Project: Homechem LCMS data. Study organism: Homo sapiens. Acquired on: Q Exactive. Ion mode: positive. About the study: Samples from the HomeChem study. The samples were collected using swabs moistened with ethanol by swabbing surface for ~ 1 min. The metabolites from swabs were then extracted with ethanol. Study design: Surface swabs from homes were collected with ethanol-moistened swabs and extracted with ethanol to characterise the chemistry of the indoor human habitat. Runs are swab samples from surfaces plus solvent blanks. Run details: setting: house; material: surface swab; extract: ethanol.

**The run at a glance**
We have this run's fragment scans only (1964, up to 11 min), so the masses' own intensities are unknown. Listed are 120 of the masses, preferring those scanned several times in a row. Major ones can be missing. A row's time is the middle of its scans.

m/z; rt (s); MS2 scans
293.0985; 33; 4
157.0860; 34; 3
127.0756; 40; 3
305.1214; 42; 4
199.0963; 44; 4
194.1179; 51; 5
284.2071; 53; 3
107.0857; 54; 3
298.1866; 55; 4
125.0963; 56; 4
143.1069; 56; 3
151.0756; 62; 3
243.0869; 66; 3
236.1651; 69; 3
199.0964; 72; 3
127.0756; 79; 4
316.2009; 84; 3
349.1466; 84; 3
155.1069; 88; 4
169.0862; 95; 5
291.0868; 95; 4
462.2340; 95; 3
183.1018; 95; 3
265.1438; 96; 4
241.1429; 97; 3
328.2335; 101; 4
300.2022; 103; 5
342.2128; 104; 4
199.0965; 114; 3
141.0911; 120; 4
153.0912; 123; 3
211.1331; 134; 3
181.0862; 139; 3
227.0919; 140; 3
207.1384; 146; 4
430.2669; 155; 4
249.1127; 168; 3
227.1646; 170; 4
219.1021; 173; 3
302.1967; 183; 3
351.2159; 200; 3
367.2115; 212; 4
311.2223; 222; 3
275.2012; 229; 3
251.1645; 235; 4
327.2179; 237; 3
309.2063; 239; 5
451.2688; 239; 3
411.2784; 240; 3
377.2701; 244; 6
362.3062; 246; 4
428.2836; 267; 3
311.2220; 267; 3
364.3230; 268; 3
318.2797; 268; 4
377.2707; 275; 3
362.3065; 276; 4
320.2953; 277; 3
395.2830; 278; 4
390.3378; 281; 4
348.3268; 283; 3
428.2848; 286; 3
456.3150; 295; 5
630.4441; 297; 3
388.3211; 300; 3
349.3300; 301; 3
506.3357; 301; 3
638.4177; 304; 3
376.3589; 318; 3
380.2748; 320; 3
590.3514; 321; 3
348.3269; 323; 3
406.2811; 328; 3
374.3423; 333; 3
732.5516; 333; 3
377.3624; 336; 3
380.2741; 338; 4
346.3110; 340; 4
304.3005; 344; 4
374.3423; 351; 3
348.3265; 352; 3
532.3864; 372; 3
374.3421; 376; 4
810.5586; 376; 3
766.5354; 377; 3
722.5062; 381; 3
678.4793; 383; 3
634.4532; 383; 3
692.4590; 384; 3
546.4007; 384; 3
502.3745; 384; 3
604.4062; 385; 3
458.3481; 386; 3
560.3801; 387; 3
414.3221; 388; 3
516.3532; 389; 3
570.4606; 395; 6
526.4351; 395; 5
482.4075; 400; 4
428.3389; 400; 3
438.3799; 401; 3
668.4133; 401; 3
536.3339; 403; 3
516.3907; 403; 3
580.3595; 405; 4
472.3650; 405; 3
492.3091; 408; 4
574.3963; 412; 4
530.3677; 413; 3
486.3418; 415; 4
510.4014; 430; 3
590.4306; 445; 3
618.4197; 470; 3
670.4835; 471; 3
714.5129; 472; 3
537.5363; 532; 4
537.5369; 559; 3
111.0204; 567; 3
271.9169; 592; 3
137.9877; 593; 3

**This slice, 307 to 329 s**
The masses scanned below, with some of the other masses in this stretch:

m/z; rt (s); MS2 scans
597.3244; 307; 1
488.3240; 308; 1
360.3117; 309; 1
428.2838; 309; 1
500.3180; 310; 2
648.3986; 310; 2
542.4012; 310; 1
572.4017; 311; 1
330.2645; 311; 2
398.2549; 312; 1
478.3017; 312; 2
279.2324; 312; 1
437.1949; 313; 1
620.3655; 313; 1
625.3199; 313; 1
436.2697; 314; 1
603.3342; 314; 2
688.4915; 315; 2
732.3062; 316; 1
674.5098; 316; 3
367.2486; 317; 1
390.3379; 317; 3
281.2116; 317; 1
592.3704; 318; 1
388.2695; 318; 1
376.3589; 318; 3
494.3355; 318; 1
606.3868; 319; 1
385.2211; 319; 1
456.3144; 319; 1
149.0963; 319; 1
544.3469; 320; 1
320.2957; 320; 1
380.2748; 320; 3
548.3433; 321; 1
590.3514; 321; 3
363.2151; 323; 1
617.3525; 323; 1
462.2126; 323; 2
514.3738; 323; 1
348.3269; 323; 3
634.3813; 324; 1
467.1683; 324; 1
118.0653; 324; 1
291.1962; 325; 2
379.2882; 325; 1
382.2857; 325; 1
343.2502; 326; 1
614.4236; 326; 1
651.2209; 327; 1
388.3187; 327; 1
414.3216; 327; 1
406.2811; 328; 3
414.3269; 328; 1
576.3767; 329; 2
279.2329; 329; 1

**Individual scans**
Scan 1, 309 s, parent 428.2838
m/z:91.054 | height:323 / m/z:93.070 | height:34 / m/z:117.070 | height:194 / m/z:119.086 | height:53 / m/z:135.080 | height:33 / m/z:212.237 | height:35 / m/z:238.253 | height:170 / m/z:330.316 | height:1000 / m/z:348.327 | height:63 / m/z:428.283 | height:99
Formula C23H41NO4S ([M+H]+), rings plus double bonds: 4. No structure assigned.
Assigned peaks: 428.283 C23H42NO4S+ (precursor) | 348.327 C23H42NO+ | 330.316 C23H40N+ | 238.253 C16H32N+ | 119.086 C9H11+ | 117.070 C9H9+ | 91.054 C7H7+

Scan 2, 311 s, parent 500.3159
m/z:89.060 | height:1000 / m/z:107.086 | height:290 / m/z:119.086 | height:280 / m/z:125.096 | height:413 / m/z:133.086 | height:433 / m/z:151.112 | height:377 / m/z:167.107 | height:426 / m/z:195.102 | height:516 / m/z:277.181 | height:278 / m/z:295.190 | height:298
Best ion formula, uncertain: C26H47NO6P+. Another ion of the same compound would help confirm this. (p = 0.60).
Assigned peaks: 277.181 C17H25O3+ | 195.102 C11H15O3+ | 167.107 C10H15O2+ | 151.112 C10H15O+ | 125.096 C8H13O+ | 119.086 C9H11+ | 107.086 C8H11+

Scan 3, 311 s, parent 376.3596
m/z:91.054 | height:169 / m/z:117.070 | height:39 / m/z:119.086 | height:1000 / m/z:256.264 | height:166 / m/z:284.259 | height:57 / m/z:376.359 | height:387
Ion C25H46NO+, likely [M]+ of C25H46NO; structure open. (p = 0.76). Class: Benzene and substituted derivatives.
Assigned peaks: 376.359 C25H46NO+ (precursor) | 256.264 C16H34NO+ | 119.086 C9H11+ | 91.054 C7H7+
Ranked candidates for C25H46NO [M]+: CCc1ccc(C[N+](C)(C)CCCCCCCCCCCCCCO)cc1 (in silico), p=15% | none of these, p=85%

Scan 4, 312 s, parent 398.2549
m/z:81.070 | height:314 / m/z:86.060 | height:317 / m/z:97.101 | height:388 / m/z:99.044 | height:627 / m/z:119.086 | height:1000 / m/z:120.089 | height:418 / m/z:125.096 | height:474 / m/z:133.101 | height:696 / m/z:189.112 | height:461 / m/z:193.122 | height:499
Best ion formula, uncertain: C21H36NO6+. (p = 0.63).
Assigned peaks: 193.122 C12H17O2+ | 189.112 C9H17O4+ | 133.101 C10H13+ | 125.096 C8H13O+ | 119.086 C9H11+ | 99.044 C5H7O2+ | 97.101 C7H13+ | 81.070 C6H9+

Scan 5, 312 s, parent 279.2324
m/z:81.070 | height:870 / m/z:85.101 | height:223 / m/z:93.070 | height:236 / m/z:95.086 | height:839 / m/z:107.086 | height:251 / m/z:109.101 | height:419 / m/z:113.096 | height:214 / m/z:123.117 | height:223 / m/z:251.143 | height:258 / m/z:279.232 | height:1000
Likely the lipid FA 18:3 (C18H30O2, [M+H]+). (p = 0.81).
Assigned peaks: 279.232 C18H31O2+ (precursor) | 123.117 C9H15+ | 113.096 C7H13O+ | 109.101 C8H13+ | 107.086 C8H11+ | 95.086 C7H11+ | 93.070 C7H9+ | 85.101 C6H13+ | 81.070 C6H9+

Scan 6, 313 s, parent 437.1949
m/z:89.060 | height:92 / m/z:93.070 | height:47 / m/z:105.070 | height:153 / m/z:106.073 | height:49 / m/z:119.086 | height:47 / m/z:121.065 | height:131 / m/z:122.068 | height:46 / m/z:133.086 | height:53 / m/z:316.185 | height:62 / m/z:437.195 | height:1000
Ion C21H34KO7+, likely [M+K]+ of C21H34O7; structure open. A better scan would help confirm this. (p = 0.75).
Assigned peaks: 437.195 C21H34KO7+ (precursor) | 133.086 C6H13O3+ | 121.065 C8H9O+ | 119.086 C9H11+ | 105.070 C8H9+ | 93.070 C7H9+ | 89.060 C4H9O2+

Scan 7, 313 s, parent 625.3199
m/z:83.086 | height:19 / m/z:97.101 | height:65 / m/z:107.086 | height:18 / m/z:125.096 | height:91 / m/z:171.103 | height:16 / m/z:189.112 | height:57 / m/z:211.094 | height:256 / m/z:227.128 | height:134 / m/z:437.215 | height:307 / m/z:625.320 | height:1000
Best ion formula, uncertain: C30H50NaO12+.
Assigned peaks: 625.320 C30H50NaO12+ (precursor) | 437.215 C21H34NaO8+ | 227.128 C12H19O4+ | 211.094 C9H16NaO4+ | 189.112 C9H17O4+ | 171.103 C9H15O3+ | 125.096 C8H13O+ | 107.086 C8H11+ | 97.101 C7H13+ | 83.086 C6H11+

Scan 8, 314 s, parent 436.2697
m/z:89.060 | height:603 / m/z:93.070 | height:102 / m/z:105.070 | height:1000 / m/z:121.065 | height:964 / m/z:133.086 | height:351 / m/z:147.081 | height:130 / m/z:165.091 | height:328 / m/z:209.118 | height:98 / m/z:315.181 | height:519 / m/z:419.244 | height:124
Precursor loses NH3 to 419.244. Formula candidates: C24H38NO6+ 0.89. The first would be C24H34O6 as [M+NH4]+. Assuming C24H38NO6+: assigned ions: 419.244 C24H35O6+, 315.181 C16H27O6+, 209.118 C12H17O3+, 165.091 C10H13O2+, 147.081 C10H11O+, 121.065 C8H9O+, 105.070 C8H9+, 93.070 C7H9+.

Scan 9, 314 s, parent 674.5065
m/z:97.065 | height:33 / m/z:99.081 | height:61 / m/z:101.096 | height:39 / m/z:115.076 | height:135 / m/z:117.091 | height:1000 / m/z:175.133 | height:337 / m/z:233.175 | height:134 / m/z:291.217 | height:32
Likely PPG (11), CC(O)COC(C)COC(C)COC(C)COC(C)COC(C)COC(C)COC(C)COC(C)COC(C)COC(C)CO (C33H68O12, [M+NH4]+). (p = 0.71). Class: Organooxygen compounds.
Assigned peaks: 233.175 C12H25O4+ | 175.133 C9H19O3+ | 117.091 C6H13O2+ | 115.076 C6H11O2+ | 99.081 C6H11O+
Ranked candidates for C33H68O12 [M+NH4]+: PPG (11), CC(O)COC(C)COC(C)COC(C)COC(C)COC(C)COC(C)COC(C)COC(C)COC(C)COC(C)CO, p=71% | none of these, p=29%

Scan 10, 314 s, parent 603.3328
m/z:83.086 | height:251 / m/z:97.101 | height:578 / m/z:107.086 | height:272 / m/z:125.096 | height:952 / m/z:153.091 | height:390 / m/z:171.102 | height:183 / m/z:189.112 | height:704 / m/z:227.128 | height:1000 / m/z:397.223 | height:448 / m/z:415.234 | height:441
Formula candidates: C37H47O7+ 0.86. The first would be C37H46O7 as [M+H]+. Assuming C37H47O7+: fragment formulas: 397.223 C21H33O7+, 227.128 C12H19O4+, 189.112 C9H17O4+, 171.102 C9H15O3+, 153.091 C9H13O2+, 125.096 C8H13O+, 107.086 C8H11+, 97.101 C7H13+, 83.086 C6H11+.

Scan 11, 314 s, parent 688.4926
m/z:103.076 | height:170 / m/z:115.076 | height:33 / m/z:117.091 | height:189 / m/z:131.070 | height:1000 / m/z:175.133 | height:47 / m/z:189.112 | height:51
Formula candidates: C37H71NO8P+ 0.76. The first would be C37H70NO8P as [M+H]+. Assuming C37H71NO8P+: fragments: 189.112 C9H17O4+, 175.133 C9H19O3+, 131.070 C6H11O3+, 117.091 C6H13O2+, 103.076 C5H11O2+.

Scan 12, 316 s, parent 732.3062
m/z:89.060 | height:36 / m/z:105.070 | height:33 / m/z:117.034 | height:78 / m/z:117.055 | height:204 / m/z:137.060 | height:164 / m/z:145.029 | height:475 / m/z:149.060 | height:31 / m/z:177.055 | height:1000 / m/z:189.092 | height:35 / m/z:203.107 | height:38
[M+NH4]+ of C40H42O12; best candidate, uncertain: COc1cc(C=CC(=O)OCC(Cc2ccc(O)c(OC)c2)C(COC(=O)C=Cc2ccc(O)c(OC)c2)Cc2ccc(O)c(OC)c2)ccc1O. (p = 0.63). Class: Dibenzylbutane lignans.
Assigned peaks: 177.055 C10H9O3+ | 145.029 C9H5O2+ | 137.060 C8H9O2+ | 117.055 C5H9O3+ | 117.034 C8H5O+
Ranked candidates for C40H42O12 [M+NH4]+: COc1cc(C=CC(=O)OCC(Cc2ccc(O)c(OC)c2)C(COC(=O)C=Cc2ccc(O)c(OC)c2)Cc2ccc(O)c(OC)c2)ccc1O, p=63% | COc1ccc(C=CC(=O)OCC(Cc2ccc(O)c(OC)c2)C(COC(=O)C=Cc2ccc(O)c(OC)c2)Cc2ccc(O)c(OC)c2)cc1O, p=7% | none of these, p=30%

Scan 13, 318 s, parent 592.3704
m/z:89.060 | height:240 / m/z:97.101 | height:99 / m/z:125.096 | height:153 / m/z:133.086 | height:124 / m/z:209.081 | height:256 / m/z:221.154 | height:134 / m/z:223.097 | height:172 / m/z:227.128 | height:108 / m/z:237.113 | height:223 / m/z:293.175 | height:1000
Best ion formula, uncertain: C29H54NO11+. (p = 0.71).
Assigned peaks: 293.175 C17H25O4+ | 237.113 C13H17O4+ | 227.128 C12H19O4+ | 223.097 C12H15O4+ | 221.154 C14H21O2+ | 209.081 C11H13O4+ | 133.086 C6H13O3+ | 125.096 C8H13O+ | 97.101 C7H13+ | 89.060 C4H9O2+

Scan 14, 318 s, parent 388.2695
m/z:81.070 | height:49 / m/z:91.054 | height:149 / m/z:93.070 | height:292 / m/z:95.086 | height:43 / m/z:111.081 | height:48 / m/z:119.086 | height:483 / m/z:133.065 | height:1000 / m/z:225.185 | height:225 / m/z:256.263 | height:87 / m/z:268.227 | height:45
The ion is C20H38NO6+. A better scan would help confirm this. (p = 0.90).
Assigned peaks: 268.227 C16H30NO2+ | 256.263 C16H34NO+ | 225.185 C14H25O2+ | 133.065 C9H9O+ | 119.086 C9H11+ | 111.081 C7H11O+ | 95.086 C7H11+ | 93.070 C7H9+ | 91.054 C7H7+ | 81.070 C6H9+

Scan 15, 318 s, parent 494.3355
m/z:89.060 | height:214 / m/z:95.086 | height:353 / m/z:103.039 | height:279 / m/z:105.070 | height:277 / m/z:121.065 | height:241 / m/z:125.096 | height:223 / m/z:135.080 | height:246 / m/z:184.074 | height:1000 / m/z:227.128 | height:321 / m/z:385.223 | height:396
By mass alone: 135.080 C9H11O+, 125.096 C8H13O+, 121.065 C8H9O+, 105.070 C8H9+, 103.039 C4H7O3+, 95.086 C7H11+, 89.060 C4H9O2+. Possible markers: 89.060 (polyethylene glycol unit).

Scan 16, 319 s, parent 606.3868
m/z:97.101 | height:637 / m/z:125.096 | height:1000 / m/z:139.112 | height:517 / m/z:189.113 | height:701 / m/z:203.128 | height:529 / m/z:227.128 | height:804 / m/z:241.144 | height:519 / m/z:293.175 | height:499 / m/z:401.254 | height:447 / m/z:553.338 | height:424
Best ion formula, uncertain: C30H56NO11+.
Assigned peaks: 553.338 C30H49O9+ | 401.254 C21H37O7+ | 293.175 C17H25O4+ | 241.144 C13H21O4+ | 227.128 C12H19O4+ | 203.128 C10H19O4+ | 189.113 C9H17O4+ | 139.112 C9H15O+ | 125.096 C8H13O+ | 97.101 C7H13+

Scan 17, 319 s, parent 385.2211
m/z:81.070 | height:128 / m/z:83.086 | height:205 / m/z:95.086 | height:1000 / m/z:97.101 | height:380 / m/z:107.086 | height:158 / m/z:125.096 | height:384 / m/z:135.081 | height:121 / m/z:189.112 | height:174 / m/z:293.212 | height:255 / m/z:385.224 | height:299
By mass alone: 135.081 C9H11O+, 125.096 C8H13O+, 107.086 C8H11+, 97.101 C7H13+, 95.086 C7H11+, 83.086 C6H11+, 81.070 C6H9+. Formula candidates: C20H33O7+ 0.34.

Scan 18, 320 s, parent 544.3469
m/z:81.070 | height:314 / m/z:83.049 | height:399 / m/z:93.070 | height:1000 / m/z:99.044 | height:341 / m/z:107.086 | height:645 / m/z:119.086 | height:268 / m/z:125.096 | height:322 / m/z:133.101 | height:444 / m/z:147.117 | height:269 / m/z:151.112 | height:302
By mass alone: 151.112 C10H15O+, 147.117 C11H15+, 133.101 C10H13+, 125.096 C8H13O+, 119.086 C9H11+, 107.086 C8H11+, 99.044 C5H7O2+, 93.070 C7H9+, 83.049 C5H7O+, 81.070 C6H9+. Formula candidates: C32H50NO4S+ 0.48; C28H50NO9+ 0.11. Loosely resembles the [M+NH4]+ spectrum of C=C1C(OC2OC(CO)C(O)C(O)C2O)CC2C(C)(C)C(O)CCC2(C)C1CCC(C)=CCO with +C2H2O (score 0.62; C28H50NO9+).

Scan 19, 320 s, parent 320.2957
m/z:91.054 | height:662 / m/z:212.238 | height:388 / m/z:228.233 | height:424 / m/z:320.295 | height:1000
Ion C21H38NO+, likely [M]+ of C21H38NO; structure open. (p = 0.91). Class: Benzene and substituted derivatives.
Assigned peaks: 320.295 C21H38NO+ (precursor) | 228.233 C14H30NO+ | 212.238 C14H30N+ | 91.054 C7H7+

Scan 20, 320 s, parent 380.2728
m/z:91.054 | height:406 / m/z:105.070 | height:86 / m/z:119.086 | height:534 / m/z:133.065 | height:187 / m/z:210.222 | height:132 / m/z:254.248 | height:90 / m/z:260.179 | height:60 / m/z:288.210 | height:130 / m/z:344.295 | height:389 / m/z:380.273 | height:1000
Precursor loses HCl to 344.295. By mass alone: 119.086 C9H11+, 105.070 C8H9+, 91.054 C7H7+. Possible markers: 91.054 (benzyl or tropylium).

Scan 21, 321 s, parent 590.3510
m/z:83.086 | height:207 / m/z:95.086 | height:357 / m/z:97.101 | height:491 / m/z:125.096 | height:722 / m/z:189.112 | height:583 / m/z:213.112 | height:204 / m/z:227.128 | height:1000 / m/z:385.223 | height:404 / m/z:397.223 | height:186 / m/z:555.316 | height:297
By mass alone: 125.096 C8H13O+, 97.101 C7H13+, 95.086 C7H11+, 83.086 C6H11+.

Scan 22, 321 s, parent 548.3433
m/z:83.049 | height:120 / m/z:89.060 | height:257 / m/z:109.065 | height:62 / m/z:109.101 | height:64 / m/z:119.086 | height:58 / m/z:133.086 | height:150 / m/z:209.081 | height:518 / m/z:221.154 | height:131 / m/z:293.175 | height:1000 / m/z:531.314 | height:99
Best ion formula, uncertain: C27H50NO10+. This spectrum alone may not be enough to confirm it. (p = 0.61).
Assigned peaks: 293.175 C17H25O4+ | 221.154 C14H21O2+ | 209.081 C11H13O4+ | 133.086 C6H13O3+ | 119.086 C9H11+ | 109.101 C8H13+ | 109.065 C7H9O+ | 89.060 C4H9O2+ | 83.049 C5H7O+
Ranked candidates for C27H46O10 [M+NH4]+: CCCCCC=CCC=CCCCCCCCC(=O)OCC(O)COC1OC(C(=O)O)C(O)C(O)C1O, p=11% | none of these, p=89%

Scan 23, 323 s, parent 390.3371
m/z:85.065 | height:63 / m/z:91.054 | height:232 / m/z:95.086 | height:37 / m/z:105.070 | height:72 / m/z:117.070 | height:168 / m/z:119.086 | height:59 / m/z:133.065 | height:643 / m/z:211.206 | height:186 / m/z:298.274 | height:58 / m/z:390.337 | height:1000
Best ion formula, uncertain: C25H44NO2+. (p = 0.79).
Assigned peaks: 390.337 C25H44NO2+ (precursor) | 298.274 C18H36NO2+ | 211.206 C14H27O+ | 133.065 C9H9O+ | 119.086 C9H11+ | 117.070 C9H9+ | 105.070 C8H9+ | 95.086 C7H11+ | 91.054 C7H7+ | 85.065 C5H9O+

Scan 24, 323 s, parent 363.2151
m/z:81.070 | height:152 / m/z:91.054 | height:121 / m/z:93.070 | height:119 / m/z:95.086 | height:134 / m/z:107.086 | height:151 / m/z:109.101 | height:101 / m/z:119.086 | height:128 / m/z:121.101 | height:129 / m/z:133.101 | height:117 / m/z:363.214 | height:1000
The ion is C19H32NaO5+. Another ion of the same compound would help confirm this. (p = 0.96).
Assigned peaks: 363.214 C19H32NaO5+ (precursor) | 133.101 C10H13+ | 121.101 C9H13+ | 119.086 C9H11+ | 109.101 C8H13+ | 107.086 C8H11+ | 95.086 C7H11+ | 93.070 C7H9+ | 91.054 C7H7+ | 81.070 C6H9+

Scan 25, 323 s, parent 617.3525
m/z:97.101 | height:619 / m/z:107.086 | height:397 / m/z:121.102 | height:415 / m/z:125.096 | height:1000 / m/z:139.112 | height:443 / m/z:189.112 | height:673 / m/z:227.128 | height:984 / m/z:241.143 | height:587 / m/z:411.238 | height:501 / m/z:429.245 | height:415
Best ion formula, uncertain: C31H53O12+.
Assigned peaks: 411.238 C22H35O7+ | 241.143 C13H21O4+ | 227.128 C12H19O4+ | 189.112 C9H17O4+ | 139.112 C9H15O+ | 125.096 C8H13O+ | 121.102 C9H13+ | 107.086 C8H11+ | 97.101 C7H13+

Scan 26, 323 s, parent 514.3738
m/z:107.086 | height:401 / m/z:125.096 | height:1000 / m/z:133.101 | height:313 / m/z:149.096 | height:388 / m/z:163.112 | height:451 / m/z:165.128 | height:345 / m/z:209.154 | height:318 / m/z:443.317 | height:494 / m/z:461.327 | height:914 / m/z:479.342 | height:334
Best ion formula, uncertain: C28H52NO7+. Another ion of the same compound would help confirm this. (p = 0.56).
Assigned peaks: 461.327 C28H45O5+ | 443.317 C28H43O4+ | 209.154 C13H21O2+ | 165.128 C11H17O+ | 163.112 C11H15O+ | 149.096 C10H13O+ | 133.101 C10H13+ | 125.096 C8H13O+ | 107.086 C8H11+

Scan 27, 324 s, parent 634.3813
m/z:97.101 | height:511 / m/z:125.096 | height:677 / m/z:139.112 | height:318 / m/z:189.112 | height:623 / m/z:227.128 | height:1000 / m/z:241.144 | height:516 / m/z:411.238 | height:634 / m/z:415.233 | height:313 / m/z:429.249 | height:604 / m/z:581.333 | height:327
Best ion formula, uncertain: C31H56NO12+.
Assigned peaks: 581.333 C31H49O10+ | 429.249 C22H37O8+ | 415.233 C21H35O8+ | 411.238 C22H35O7+ | 241.144 C13H21O4+ | 227.128 C12H19O4+ | 189.112 C9H17O4+ | 139.112 C9H15O+ | 125.096 C8H13O+ | 97.101 C7H13+

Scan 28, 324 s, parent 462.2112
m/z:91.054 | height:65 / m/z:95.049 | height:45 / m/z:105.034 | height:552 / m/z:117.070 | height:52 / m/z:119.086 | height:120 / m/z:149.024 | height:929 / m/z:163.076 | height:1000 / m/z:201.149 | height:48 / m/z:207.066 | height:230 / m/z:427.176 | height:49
Ion C24H32NO8+, likely [M+NH4]+ of C24H28O8; structure open. (p = 0.97). Class: Benzene and substituted derivatives.
Assigned peaks: 427.176 C24H27O7+ | 207.066 C11H11O4+ | 201.149 C11H21O3+ | 163.076 C10H11O2+ | 149.024 C8H5O3+ | 119.086 C9H11+ | 117.070 C9H9+ | 105.034 C7H5O+ | 95.049 C6H7O+ | 91.054 C7H7+

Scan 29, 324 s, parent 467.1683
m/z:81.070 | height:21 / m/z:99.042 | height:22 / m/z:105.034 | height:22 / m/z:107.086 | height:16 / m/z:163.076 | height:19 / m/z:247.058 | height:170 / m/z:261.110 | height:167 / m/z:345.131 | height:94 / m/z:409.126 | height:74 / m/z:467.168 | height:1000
Comes out with scan 28, and together they fit one molecule, C24H28O8, as [M+NH4]+ there and [M+Na]+ here. That would make the ion C24H28NaO8+.
Assigned peaks: 467.168 C24H28NaO8+ (precursor) | 409.126 C21H22NaO7+ | 345.131 C17H22NaO6+ | 261.110 C13H18NaO4+ | 247.058 C11H12NaO5+ | 163.076 C10H11O2+ | 107.086 C8H11+ | 105.034 C7H5O+ | 99.042 C3H8NaO2+ | 81.070 C6H9+

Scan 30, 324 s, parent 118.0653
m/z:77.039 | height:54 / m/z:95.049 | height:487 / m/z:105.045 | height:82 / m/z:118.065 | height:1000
Best ion formula, uncertain: C8H8N+.

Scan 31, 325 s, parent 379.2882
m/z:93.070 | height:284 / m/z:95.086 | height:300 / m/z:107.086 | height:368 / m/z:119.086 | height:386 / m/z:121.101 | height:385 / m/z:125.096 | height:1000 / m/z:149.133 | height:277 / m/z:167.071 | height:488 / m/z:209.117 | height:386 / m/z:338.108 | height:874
By mass alone: 149.133 C11H17+, 125.096 C8H13O+, 121.101 C9H13+, 119.086 C9H11+, 107.086 C8H11+, 95.086 C7H11+, 93.070 C7H9+.

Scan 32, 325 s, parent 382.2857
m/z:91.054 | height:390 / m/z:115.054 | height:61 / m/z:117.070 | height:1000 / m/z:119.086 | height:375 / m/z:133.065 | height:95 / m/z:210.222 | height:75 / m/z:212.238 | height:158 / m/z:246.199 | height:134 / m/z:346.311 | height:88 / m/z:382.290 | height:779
By mass alone: 119.086 C9H11+, 117.070 C9H9+, 115.054 C9H7+, 91.054 C7H7+. Possible markers: 91.054 (benzyl or tropylium). Formula candidates: C24H36N3O+ 0.38.

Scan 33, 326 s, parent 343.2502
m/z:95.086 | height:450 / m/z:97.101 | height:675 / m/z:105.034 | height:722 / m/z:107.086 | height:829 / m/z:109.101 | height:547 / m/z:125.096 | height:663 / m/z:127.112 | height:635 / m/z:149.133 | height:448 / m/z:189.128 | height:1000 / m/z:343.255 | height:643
Best ion formula, uncertain: C19H35O5+. (p = 0.59).
Assigned peaks: 149.133 C11H17+ | 127.112 C8H15O+ | 125.096 C8H13O+ | 109.101 C8H13+ | 107.086 C8H11+ | 105.034 C7H5O+ | 97.101 C7H13+ | 95.086 C7H11+

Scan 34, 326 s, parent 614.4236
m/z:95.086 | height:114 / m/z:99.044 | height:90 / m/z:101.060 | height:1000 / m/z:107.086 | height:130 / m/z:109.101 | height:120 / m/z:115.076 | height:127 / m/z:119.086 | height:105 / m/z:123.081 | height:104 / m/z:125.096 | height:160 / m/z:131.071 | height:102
By mass alone: 131.071 C6H11O3+, 125.096 C8H13O+, 123.081 C8H11O+, 119.086 C9H11+, 115.076 C6H11O2+, 109.101 C8H13+, 107.086 C8H11+, 101.060 C5H9O2+, 99.044 C5H7O2+, 95.086 C7H11+. Formula candidates: C40H56NO4+ 0.10.

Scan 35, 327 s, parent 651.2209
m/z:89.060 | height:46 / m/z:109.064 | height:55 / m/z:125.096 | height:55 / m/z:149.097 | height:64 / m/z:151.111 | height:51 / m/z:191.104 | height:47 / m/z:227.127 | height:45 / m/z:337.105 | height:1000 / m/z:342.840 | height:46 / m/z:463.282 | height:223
Best ion formula, uncertain: C36H36NaO10+. (p = 0.72).
Assigned peaks: 337.105 C18H18NaO5+ | 227.127 C12H19O4+ | 191.104 C10H16NaO2+ | 151.111 C10H15O+ | 149.097 C10H13O+ | 125.096 C8H13O+ | 109.064 C7H9O+

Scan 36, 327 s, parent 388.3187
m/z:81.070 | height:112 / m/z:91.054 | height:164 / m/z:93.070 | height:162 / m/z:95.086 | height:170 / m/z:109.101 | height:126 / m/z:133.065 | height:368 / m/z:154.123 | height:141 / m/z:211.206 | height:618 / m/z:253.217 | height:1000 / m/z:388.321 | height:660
By mass alone: 154.123 C9H16NO+, 109.101 C8H13+, 95.086 C7H11+, 93.070 C7H9+, 91.054 C7H7+, 81.070 C6H9+. Possible markers: 91.054 (benzyl or tropylium).

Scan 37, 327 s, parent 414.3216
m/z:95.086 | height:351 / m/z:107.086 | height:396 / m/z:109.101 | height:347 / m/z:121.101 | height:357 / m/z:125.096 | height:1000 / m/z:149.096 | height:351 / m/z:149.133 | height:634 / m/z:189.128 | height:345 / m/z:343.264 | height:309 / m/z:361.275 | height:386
Formula candidates: C23H44NO5+ 0.84. Assuming C23H44NO5+: peaks explained: 361.275 C23H37O3+, 343.264 C23H35O2+, 189.128 C13H17O+, 149.133 C11H17+, 149.096 C10H13O+, 125.096 C8H13O+, 121.101 C9H13+, 109.101 C8H13+, 107.086 C8H11+, 95.086 C7H11+. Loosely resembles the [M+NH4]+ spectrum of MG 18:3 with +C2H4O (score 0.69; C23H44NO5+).

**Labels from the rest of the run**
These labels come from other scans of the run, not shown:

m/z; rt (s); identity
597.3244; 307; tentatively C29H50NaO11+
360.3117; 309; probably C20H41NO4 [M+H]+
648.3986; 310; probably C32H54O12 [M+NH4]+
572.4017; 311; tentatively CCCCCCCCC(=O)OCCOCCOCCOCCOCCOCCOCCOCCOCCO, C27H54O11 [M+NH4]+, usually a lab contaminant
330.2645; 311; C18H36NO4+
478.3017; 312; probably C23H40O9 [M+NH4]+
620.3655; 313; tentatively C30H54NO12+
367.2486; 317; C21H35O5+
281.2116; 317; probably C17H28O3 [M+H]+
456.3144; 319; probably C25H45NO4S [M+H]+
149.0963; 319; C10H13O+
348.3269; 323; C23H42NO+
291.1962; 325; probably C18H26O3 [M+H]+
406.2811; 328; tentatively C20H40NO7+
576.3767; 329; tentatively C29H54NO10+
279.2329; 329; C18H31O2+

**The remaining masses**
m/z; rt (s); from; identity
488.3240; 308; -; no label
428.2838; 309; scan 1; probably C23H41NO4S [M+H]+
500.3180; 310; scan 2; tentatively C26H47NO6P+
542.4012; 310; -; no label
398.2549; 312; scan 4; tentatively C21H36NO6+
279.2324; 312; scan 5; likely FA 18:3, C18H30O2 [M+H]+
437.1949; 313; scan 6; probably C21H34O7 [M+K]+
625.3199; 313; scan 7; tentatively C30H50NaO12+
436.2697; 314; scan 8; no label
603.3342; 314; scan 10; no label
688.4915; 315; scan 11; no label
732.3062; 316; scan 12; tentatively COc1cc(C=CC(=O)OCC(Cc2ccc(O)c(OC)c2)C(COC(=O)C=Cc2ccc(O)c(OC)c2)Cc2ccc(O)c(OC)c2)ccc1O, C40H42O12 [M+NH4]+
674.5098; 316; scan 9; likely PPG (11), C33H68O12 [M+NH4]+, usually a lab contaminant
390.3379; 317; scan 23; tentatively C25H44NO2+
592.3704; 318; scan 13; tentatively C29H54NO11+
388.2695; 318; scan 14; probably C20H38NO6+
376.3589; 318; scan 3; probably C25H46NO [M]+
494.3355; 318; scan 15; no label
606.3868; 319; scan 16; tentatively C30H56NO11+
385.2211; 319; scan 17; no label
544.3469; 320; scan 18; no label
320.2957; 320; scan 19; probably C21H38NO [M]+
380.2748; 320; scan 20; no label
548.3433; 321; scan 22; tentatively C27H50NO10+
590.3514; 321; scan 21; no label
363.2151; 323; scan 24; probably C19H32NaO5+
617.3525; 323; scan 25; tentatively C31H53O12+
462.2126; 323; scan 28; probably C24H28O8 [M+NH4]+
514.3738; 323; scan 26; tentatively C28H52NO7+
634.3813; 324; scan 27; tentatively C31H56NO12+
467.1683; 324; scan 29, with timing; probably [M+Na]+ of the molecule that gives 462.2126 (C24H28O8)
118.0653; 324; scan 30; tentatively C8H8N+
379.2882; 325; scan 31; no label
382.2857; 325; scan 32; no label
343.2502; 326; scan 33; tentatively C19H35O5+
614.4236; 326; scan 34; no label
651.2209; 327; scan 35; tentatively C36H36NaO10+
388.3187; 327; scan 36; no label
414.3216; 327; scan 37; no label
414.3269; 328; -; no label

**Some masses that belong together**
- At 323 s, 2 masses probably come from one molecule, C24H28O8: 462.2126 [M+NH4]+ and 467.1683 [M+Na]+.